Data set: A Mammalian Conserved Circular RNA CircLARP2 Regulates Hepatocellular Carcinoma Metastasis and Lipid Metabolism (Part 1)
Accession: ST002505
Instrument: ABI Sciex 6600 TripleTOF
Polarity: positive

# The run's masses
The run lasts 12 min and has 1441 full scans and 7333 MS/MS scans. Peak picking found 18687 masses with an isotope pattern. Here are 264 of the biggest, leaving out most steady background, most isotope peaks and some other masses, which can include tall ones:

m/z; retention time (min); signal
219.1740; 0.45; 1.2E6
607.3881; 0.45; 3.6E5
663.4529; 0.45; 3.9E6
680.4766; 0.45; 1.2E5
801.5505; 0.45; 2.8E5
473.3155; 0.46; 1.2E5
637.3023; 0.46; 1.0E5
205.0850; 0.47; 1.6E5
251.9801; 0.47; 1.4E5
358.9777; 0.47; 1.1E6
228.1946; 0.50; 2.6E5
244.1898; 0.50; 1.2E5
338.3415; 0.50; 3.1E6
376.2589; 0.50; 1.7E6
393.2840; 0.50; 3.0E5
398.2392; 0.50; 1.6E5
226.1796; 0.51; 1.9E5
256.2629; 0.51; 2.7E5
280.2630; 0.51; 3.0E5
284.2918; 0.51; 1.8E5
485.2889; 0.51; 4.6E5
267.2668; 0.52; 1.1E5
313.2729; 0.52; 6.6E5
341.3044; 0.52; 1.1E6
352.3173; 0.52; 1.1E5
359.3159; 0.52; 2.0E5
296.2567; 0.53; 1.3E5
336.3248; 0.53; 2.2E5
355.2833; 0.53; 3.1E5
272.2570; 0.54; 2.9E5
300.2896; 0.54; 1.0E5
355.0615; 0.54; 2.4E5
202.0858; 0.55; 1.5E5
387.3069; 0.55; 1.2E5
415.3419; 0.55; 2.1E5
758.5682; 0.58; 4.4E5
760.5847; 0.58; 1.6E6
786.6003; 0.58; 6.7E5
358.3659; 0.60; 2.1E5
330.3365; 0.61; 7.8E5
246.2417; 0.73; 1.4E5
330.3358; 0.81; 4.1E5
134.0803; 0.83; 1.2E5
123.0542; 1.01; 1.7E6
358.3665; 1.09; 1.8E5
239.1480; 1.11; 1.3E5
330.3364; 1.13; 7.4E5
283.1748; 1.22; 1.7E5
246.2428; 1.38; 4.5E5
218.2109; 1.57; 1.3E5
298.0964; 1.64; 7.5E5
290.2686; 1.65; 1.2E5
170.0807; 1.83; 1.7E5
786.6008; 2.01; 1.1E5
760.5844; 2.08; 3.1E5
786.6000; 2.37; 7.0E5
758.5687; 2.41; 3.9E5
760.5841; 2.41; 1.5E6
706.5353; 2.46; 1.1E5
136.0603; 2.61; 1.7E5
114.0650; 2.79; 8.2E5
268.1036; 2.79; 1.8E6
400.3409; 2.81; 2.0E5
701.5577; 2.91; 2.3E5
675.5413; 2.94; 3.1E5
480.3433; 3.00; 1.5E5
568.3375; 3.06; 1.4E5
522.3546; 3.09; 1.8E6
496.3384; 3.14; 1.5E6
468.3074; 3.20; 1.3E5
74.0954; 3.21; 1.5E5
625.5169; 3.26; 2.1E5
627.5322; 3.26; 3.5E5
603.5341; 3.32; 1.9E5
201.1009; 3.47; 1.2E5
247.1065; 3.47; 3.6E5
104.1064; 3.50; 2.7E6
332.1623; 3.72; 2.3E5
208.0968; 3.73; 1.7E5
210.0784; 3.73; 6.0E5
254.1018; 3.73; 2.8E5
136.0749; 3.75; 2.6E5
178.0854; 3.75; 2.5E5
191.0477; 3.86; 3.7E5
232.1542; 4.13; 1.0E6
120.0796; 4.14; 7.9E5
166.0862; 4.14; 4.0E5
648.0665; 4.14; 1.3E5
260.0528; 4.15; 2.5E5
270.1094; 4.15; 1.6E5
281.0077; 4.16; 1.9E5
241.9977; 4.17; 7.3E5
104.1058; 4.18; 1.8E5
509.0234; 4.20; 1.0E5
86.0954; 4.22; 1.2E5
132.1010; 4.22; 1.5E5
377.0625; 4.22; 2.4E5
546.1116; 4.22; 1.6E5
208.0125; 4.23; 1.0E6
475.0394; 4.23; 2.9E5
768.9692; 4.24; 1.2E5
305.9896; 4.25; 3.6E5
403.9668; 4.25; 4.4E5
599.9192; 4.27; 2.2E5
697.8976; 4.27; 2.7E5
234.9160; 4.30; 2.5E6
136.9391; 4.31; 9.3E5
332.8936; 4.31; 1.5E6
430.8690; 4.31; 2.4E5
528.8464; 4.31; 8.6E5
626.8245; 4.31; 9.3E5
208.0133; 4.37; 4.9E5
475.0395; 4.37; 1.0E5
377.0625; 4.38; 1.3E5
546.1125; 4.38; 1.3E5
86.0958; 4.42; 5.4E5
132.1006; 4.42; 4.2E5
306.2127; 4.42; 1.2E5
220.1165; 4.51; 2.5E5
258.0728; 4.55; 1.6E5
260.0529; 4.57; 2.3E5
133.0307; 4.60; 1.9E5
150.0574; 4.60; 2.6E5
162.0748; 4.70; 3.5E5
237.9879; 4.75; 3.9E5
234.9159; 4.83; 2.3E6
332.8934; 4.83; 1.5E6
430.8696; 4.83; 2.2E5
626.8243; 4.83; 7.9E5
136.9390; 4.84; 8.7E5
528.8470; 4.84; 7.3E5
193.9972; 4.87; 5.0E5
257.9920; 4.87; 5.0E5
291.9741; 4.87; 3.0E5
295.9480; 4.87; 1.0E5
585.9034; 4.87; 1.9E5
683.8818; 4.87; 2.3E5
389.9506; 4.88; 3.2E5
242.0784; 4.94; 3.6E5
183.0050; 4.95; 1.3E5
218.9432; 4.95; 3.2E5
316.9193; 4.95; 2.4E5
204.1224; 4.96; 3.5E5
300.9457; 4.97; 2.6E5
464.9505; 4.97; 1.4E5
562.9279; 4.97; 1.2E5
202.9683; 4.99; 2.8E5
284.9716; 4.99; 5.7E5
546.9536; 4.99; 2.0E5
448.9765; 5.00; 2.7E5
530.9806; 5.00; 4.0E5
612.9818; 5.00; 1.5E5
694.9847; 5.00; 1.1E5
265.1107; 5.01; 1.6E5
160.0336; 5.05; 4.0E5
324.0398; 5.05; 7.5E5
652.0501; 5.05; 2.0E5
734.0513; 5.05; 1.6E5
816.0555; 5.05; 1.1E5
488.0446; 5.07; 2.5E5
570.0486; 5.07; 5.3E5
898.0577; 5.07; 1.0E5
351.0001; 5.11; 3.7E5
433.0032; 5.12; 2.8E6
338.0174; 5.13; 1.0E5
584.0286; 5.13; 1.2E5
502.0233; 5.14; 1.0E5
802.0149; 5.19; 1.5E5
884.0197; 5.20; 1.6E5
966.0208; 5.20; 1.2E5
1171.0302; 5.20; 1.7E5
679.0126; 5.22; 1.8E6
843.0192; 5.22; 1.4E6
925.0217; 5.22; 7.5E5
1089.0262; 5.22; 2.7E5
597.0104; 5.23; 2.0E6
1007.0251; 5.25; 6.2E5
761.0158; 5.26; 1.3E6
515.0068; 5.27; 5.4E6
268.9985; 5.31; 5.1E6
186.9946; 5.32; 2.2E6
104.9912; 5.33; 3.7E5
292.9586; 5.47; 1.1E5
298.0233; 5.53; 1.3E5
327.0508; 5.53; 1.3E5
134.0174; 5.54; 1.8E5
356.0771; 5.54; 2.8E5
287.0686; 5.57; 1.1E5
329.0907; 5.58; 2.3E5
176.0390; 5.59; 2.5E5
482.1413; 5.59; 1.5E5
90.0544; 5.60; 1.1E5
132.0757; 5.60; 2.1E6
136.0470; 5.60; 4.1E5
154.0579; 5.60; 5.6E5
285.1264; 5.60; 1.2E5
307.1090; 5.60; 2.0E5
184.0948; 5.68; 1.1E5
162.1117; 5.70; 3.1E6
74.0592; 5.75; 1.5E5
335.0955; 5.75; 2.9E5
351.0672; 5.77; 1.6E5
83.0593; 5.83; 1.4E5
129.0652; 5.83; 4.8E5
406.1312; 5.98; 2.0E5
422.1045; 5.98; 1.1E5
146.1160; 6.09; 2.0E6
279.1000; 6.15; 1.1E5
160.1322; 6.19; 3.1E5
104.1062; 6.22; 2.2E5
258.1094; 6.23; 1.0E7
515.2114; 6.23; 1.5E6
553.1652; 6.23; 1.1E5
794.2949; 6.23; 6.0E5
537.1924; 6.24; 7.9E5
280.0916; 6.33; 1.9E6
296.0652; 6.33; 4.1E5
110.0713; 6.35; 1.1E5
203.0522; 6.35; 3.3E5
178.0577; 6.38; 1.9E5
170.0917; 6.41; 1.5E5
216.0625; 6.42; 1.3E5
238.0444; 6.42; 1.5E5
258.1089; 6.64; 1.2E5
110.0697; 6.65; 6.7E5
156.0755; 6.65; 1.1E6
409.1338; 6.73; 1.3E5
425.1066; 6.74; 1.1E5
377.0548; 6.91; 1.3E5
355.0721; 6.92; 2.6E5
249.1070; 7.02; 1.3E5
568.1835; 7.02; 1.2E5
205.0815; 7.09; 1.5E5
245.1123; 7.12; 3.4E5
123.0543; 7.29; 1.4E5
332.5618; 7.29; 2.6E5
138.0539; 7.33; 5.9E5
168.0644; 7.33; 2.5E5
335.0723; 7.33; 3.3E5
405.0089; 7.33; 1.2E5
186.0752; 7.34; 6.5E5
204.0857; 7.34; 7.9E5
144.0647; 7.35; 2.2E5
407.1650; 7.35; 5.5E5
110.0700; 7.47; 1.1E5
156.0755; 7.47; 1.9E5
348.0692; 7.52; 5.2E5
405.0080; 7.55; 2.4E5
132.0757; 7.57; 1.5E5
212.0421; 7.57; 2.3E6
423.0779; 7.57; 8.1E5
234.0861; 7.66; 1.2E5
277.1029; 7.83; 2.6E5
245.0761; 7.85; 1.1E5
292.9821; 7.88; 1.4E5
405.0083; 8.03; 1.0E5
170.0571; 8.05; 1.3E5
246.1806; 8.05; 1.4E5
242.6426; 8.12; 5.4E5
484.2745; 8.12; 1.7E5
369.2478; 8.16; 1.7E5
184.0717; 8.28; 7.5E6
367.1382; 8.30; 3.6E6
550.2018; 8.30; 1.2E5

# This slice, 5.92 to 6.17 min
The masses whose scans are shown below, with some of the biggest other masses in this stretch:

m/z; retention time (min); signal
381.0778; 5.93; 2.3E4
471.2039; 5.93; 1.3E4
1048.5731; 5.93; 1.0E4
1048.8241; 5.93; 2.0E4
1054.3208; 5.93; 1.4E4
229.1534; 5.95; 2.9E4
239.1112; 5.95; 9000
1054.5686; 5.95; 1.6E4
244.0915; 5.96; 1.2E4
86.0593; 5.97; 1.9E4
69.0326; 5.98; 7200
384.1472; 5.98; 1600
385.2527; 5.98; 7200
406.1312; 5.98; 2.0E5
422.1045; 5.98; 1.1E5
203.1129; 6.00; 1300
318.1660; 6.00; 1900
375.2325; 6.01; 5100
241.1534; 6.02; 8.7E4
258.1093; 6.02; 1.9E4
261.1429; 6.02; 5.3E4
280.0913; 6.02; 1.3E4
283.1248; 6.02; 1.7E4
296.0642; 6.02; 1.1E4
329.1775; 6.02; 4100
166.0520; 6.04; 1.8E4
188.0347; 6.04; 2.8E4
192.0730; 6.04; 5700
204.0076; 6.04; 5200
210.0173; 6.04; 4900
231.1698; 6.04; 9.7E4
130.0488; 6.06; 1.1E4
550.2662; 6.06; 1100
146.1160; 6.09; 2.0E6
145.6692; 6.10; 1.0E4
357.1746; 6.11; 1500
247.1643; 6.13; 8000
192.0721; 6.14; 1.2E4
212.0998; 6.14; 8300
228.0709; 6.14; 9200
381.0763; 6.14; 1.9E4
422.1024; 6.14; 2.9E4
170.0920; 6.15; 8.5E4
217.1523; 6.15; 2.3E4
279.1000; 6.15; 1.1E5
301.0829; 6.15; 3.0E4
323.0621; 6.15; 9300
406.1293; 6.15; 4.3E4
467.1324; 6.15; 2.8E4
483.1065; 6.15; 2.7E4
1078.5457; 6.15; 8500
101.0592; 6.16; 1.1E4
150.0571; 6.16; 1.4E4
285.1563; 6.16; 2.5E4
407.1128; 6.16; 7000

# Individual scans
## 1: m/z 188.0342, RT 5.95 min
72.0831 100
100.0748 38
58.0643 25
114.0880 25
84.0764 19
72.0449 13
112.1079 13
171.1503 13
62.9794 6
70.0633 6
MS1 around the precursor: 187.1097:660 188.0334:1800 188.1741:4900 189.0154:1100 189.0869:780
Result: Ion formula probably C5H11NNaO3S+. This ion alone may not settle the call. Some main peaks are unassigned, so the spectrum may be mixed. The spectrum may be mixed.

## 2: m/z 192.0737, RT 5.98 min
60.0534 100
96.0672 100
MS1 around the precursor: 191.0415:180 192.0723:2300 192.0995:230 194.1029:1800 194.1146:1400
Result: Ion formula C7H11N3NaO2+; adduct and structure open. Class: Carboxylic acids and derivatives. This ion alone may not settle the call.

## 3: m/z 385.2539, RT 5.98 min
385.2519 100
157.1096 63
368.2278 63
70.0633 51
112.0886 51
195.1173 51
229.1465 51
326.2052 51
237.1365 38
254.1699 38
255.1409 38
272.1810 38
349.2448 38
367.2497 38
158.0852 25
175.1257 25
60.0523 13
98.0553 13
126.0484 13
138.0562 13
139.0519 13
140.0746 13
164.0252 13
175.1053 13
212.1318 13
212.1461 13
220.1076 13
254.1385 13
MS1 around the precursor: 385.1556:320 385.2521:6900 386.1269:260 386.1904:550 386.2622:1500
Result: Ion formula probably C17H33N6O4+. A better scan would help confirm this.
Fragment ions: 138.0562 C7H8NO2+ | 326.2052 C16H28N3O4+ | 368.2278 C17H30N5O4+ | 385.2519 C17H33N6O4+ precursor
Candidates for C17H32N6O4 [M+H]+, with the chance of each: leucylprolylarginine, CC(C)CC(N)C(=O)N1CCCC1C(=O)NC(CCCN=C(N)N)C(=O)O 5% | Pro-Arg-Ile, CCC(C)C(NC(=O)C(CCCN=C(N)N)NC(=O)C1CCCN1)C(=O)O 4% | Pro-Leu-Arg, CC(C)CC(NC(=O)C1CCCN1)C(=O)NC(CCCN=C(N)N)C(=O)O 4% | Ile-Pro-Arg, CCC(C)C(N)C(=O)N1CCCC1C(=O)NC(CCCN=C(N)N)C(=O)O 3% | something else 84%

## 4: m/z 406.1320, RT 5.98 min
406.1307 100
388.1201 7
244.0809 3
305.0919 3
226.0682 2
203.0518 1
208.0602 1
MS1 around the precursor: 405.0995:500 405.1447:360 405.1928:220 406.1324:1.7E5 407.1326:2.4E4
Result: Ion C14H25NNaO11+, likely [M+Na]+ of C14H25NO11; structure open.
Fragment ions: 203.0518 C6H12NaO6+ | 208.0602 C10H10NO4+ | 226.0682 C8H13NNaO5+ | 388.1201 C14H23NNaO10+ | 406.1307 C14H25NNaO11+ precursor
Candidates for C14H25NO11 [M+Na]+, with the chance of each: Gal.beta.1-4GlcNAc, CC(=O)NC1C(O)OC(CO)C(OC2OC(CO)C(O)C(O)C2O)C1O 16% | Glycan Lacto-N-biose, CC(=O)NC1C(O)OC(CO)C(O)C1OC1OC(CO)C(O)C(O)C1O 15% | beta-Galp-(1->6)-GlcNAcp, CC(=O)NC1C(O)OC(COC2OC(CO)C(O)C(O)C2O)C(O)C1O 11% | CC(=O)NC(C=O)C(O)C(O)C(O)COC1OC(CO)C(O)C(O)C1O 5% | alpha-Galf-(1->3)-GlcpNAc, CC(=O)NC1C(O)OC(CO)C(O)C1OC1OC(C(O)CO)C(O)C1O 5% | something else 48%

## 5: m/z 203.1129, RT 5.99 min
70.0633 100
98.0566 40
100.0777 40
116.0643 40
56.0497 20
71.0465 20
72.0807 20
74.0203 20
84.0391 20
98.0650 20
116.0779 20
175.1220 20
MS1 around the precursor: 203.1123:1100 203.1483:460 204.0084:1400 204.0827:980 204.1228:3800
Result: Ion formula probably C7H15N4O3+. Some main peaks are unassigned, so the spectrum may be mixed.

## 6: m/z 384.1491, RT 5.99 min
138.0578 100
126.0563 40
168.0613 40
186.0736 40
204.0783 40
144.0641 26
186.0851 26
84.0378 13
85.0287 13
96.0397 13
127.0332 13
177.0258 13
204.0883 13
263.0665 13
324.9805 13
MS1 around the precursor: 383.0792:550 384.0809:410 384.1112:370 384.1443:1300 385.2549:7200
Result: Comes out with scan 4, and together they fit one molecule, C14H25NO11, as [M+Na]+ there and [M+H]+ here. The ion is then C14H26NO11+.

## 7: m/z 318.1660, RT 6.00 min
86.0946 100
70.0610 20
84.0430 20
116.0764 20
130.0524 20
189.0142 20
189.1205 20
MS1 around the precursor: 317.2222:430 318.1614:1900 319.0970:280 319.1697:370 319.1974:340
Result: Ion formula probably C13H24N3O6+. The call may need more than this one scan. Some main peaks are unassigned, so the spectrum may be mixed.

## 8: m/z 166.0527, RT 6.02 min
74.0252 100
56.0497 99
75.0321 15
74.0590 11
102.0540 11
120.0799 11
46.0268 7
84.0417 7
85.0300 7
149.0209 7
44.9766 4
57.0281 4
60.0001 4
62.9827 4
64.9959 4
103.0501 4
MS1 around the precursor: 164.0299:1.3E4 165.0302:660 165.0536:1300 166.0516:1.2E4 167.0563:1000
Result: Comes out with scan 1, and the two masses fit one molecule, C5H11NO3S, as [M+Na]+ there and [M+H]+ here. That would make the ion C5H12NO3S+.
Fragment ions: 56.0497 C3H6N+ | 74.0590 C3H8NO+ | 102.0540 C4H8NO2+

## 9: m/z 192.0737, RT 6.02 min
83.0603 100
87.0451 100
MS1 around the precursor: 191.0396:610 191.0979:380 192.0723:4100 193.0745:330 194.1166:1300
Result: Ion formula C7H11N3NaO2+; adduct and structure open. This ion alone may not settle the call.
Fragment ions: 83.0603 C4H7N2+ | 87.0451 C4H7O2+

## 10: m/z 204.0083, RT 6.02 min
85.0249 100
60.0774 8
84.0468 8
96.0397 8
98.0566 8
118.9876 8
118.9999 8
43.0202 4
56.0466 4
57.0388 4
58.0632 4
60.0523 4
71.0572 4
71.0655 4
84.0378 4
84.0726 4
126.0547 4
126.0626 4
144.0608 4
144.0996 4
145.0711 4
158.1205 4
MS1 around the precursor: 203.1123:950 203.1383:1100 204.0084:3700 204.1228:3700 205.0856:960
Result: Appears at about the same time as scan 1, and together they fit one molecule, C5H11NO3S, as [M+Na]+ there and [M+K]+ here. The ion is then C5H11KNO3S+.

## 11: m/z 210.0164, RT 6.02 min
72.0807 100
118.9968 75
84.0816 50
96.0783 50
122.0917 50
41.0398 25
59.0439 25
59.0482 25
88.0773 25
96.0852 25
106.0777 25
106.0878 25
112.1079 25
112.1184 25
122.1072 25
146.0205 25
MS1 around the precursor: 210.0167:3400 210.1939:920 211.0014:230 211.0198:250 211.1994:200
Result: Comes out with scan 1, and together they fit one molecule, C5H11NO3S, as [M+Na]+ there and [M+2Na-H]+ here. Without that clue: Low-mass fragments fit 59.0482 C3H7O+, 41.0398 C3H5+.

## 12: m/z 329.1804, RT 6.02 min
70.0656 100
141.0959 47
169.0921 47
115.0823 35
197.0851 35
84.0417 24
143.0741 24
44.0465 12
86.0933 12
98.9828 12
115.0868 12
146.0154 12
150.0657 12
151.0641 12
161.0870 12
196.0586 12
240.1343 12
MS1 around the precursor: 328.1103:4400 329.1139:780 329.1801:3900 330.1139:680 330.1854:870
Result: Ion C14H25N4O5+, likely [M+H]+ of C14H24N4O5; structure open. Class: Polypeptides. A better scan would help confirm this.
Fragment ions: 70.0656 C4H8N+ | 115.0868 C5H11N2O+ | 150.0657 C7H8N3O+ | 240.1343 C11H18N3O3+
Candidates for C14H24N4O5 [M+H]+, with the chance of each: CC(N)C(=O)N1CCCC1C(=O)NC(C)C(=O)NC(C)C(=O)O 8% | CC(NC(=O)C(C)NC(=O)C(C)NC(=O)C1CCCN1)C(=O)O 6% | something else 86%

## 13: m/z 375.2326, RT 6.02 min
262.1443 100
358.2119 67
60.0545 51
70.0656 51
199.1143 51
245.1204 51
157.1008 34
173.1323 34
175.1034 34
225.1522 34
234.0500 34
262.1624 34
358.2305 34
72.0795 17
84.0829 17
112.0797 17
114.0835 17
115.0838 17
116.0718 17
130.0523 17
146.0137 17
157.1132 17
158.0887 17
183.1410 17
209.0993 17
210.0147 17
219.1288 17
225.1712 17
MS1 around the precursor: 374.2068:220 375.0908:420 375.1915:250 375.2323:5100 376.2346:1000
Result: Low-mass fragments fit 173.1323 C13H17+, 157.1008 C12H13+, 116.0718 C5H10NO2+, 72.0795 C4H10N+, 70.0656 C4H8N+.

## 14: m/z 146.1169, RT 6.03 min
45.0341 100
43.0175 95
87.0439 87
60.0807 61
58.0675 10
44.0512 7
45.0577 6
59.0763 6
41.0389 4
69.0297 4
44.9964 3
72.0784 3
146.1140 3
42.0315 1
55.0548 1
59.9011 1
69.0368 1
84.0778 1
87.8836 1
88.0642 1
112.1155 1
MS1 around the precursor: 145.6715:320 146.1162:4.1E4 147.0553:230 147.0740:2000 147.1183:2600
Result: Putatively Deoxycarnitine (C7H15NO2, [M+H]+): C[N+](C)(C)CCCC(=O)[O-]. Belongs to Lipids and lipid-like molecules > Fatty Acyls.
Fragment ions: 41.0389 C3H5+ | 43.0175 C2H3O+ | 45.0341 C2H5O+ | 60.0807 C3H10N+ protonated trimethylamine | 87.0439 C4H7O2+

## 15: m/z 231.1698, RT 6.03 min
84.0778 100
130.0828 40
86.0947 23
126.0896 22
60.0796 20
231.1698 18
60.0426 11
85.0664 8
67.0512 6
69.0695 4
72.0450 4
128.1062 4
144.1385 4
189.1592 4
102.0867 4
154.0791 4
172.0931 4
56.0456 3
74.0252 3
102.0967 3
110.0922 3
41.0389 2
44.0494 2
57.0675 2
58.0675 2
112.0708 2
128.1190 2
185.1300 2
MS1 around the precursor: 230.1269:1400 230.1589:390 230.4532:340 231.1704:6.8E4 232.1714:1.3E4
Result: Ion formula probably C11H23N2O3+. The call may need more than this one scan.

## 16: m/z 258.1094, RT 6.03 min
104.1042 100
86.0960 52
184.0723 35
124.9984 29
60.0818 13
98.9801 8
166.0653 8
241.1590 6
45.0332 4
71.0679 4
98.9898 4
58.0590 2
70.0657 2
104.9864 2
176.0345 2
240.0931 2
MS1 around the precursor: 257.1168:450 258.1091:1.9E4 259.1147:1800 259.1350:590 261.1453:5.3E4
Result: Glycero-3-phosphocholine, C8H20NO6P, [M+H]+, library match (level 2). SMILES C[N+](C)(C)CCOP(=O)([O-])OCC(O)CO.
Fragment ions: 45.0332 C2H5O+ | 60.0818 C3H10N+ | 86.0960 C5H12N+ | 124.9984 C2H6O4P+ | 184.0723 C5H15NO4P+

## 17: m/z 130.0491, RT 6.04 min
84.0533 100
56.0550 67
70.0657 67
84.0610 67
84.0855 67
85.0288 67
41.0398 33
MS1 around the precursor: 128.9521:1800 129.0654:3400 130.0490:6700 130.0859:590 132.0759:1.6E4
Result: Ion formula probably C5H8NO3+. A better scan would help confirm this. Some main peaks are unassigned, so the spectrum may be mixed.

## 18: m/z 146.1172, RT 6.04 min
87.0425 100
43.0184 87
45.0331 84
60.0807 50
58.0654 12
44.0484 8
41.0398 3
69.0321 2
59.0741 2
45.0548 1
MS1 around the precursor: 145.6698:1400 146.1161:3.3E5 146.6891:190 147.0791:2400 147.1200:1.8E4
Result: [M]+ of Deoxycarnitine (C7H16NO2); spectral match. C(=O)(O)CCC[N+](C)(C)C A positional isomer or stereoisomer could give the same spectrum.
Fragment ions: 41.0398 C3H5+ | 43.0184 C2H3O+ | 44.0484 C2H6N+ | 45.0331 C2H5O+ | 58.0654 C3H8N+ dimethyliminium | 60.0807 C3H10N+ protonated trimethylamine | 87.0425 C4H7O2+ from *CCCC(=O)O

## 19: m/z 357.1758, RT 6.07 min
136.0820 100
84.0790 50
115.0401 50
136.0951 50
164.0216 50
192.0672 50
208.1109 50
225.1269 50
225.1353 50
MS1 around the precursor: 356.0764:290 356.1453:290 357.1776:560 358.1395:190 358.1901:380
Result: Ion formula probably C15H25N4O6+. This ion alone may not settle the call.
Fragment ions: 115.0401 C5H7O3+ | 225.1353 C10H17N4O2+

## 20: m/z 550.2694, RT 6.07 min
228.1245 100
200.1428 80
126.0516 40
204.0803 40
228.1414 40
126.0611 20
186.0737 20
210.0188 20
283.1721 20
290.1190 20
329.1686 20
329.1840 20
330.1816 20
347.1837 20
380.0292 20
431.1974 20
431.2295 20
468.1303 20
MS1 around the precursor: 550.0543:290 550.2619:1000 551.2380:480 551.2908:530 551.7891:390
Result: Ion C22H40N5O11+, likely [M+H]+ of C22H39N5O11; structure open. A better scan would help confirm this.
Fragment ions: 200.1428 C14H18N+ | 204.0803 C15H10N+ | 431.1974 C14H31N4O11+

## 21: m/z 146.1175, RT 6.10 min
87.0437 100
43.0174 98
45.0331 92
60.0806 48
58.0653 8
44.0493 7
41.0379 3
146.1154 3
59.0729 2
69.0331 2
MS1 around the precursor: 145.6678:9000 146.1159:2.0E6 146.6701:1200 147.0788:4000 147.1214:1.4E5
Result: Deoxycarnitine, C7H16NO2, [M]+, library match (level 2). SMILES C[N+](C)(C)CCCC(=O)O. Belongs to Lipids and lipid-like molecules > Fatty Acyls.
Fragment ions: 41.0379 C3H5+ | 43.0174 C2H3O+ | 44.0493 C2H6N+ | 45.0331 C2H5O+ | 58.0653 C3H8N+ dimethyliminium | 60.0806 C3H10N+ protonated trimethylamine | 87.0437 C4H7O2+ from *CCCC(=O)O

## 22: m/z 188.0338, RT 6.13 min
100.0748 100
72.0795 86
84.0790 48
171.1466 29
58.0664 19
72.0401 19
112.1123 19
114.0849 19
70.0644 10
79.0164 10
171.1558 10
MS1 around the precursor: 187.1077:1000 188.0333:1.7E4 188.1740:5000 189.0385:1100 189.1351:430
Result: Ion formula probably C5H11NNaO3S+. The call may need more than this one scan.
Fragment ions: 58.0664 C3H8N+ | 70.0644 C4H8N+ | 72.0795 C4H10N+ | 100.0748 C5H10NO+
Candidates for C5H11NO3S [M+Na]+, with the chance of each: Methionine sulfoxide, C[S+]([O-])CCC(N)C(=O)O 46% | something else 54%

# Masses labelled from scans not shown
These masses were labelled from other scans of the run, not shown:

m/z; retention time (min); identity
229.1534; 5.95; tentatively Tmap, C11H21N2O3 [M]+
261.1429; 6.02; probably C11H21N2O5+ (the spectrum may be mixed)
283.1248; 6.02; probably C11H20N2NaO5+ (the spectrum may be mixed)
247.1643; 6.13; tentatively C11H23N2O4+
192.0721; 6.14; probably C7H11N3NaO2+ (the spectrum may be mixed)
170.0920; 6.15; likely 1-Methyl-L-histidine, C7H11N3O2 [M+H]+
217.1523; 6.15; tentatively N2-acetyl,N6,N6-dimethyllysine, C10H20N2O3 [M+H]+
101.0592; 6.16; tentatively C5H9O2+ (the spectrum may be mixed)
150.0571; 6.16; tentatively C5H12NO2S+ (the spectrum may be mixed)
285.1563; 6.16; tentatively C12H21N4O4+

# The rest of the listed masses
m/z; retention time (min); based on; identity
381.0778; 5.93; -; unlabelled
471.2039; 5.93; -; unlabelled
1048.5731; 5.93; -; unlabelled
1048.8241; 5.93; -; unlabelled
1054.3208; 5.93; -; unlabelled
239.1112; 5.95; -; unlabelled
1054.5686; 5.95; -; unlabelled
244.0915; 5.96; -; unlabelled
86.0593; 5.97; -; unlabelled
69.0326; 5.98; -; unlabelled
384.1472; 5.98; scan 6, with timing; probably [M+H]+ of the molecule that gives 406.1312 (C14H25NO11)
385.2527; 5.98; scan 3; tentatively C17H33N6O4+
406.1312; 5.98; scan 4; probably C14H25NO11 [M+Na]+
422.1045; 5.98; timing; probably [M+K]+ of the molecule that gives 406.1312 (C14H25NO11)
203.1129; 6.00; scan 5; tentatively C7H15N4O3+ (the spectrum may be mixed)
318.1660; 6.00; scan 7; tentatively C13H24N3O6+ (the spectrum may be mixed)
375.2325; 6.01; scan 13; unlabelled
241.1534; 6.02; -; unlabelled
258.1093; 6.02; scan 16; putatively Glycero-3-phosphocholine, C8H20NO6P [M+H]+
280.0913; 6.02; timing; probably [M+Na]+ of the molecule that gives 258.1093 (putatively Glycero-3-phosphocholine)
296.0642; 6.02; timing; probably [M+K]+ of the molecule that gives 258.1093 (putatively Glycero-3-phosphocholine)
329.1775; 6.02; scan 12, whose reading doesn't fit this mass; unlabelled
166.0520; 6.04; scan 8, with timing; probably [M+H]+ of the molecule that gives 188.0347 (tentatively C5H11NO3S)
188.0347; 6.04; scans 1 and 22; tentatively C5H11NNaO3S+ (the spectrum may be mixed), which with 166.0520, 204.0076 and 210.0173 fits [M+Na]+ of C5H11NO3S
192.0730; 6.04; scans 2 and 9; probably C7H11N3NaO2+
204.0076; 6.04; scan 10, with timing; probably [M+K]+ of the molecule that gives 188.0347 (tentatively C5H11NO3S)
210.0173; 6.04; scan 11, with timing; probably [M+2Na-H]+ of the molecule that gives 188.0347 (tentatively C5H11NO3S)
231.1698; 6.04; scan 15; tentatively C11H23N2O3+
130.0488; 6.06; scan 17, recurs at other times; tentatively C5H8NO3+ (the spectrum may be mixed) (perhaps background, or a peak's tail)
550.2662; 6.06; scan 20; probably C22H39N5O11 [M+H]+
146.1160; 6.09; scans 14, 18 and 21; putatively Deoxycarnitine, C7H15NO2 [M+H]+
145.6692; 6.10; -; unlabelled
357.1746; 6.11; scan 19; tentatively C15H25N4O6+
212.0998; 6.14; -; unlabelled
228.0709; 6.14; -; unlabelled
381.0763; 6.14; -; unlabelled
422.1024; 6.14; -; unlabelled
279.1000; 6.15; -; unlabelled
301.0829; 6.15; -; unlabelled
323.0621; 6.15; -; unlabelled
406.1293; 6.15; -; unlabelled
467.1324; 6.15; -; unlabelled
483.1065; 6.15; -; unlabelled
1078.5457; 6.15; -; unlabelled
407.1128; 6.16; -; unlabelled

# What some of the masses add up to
- At 5.98 min, 3 masses probably come from one molecule, C14H25NO11: 406.1312 [M+Na]+, 384.1472 [M+H]+ and 422.1045 [M+K]+.
- At 6.02 min, 3 masses probably come from one molecule, putatively Glycero-3-phosphocholine (C8H20NO6P): 258.1093 [M+H]+, 280.0913 [M+Na]+ and 296.0642 [M+K]+.
- At 6.04 min, 4 masses probably come from one molecule, C5H11NO3S: 188.0347 [M+Na]+, 166.0520 [M+H]+, 204.0076 [M+K]+ and 210.0173 [M+2Na-H]+.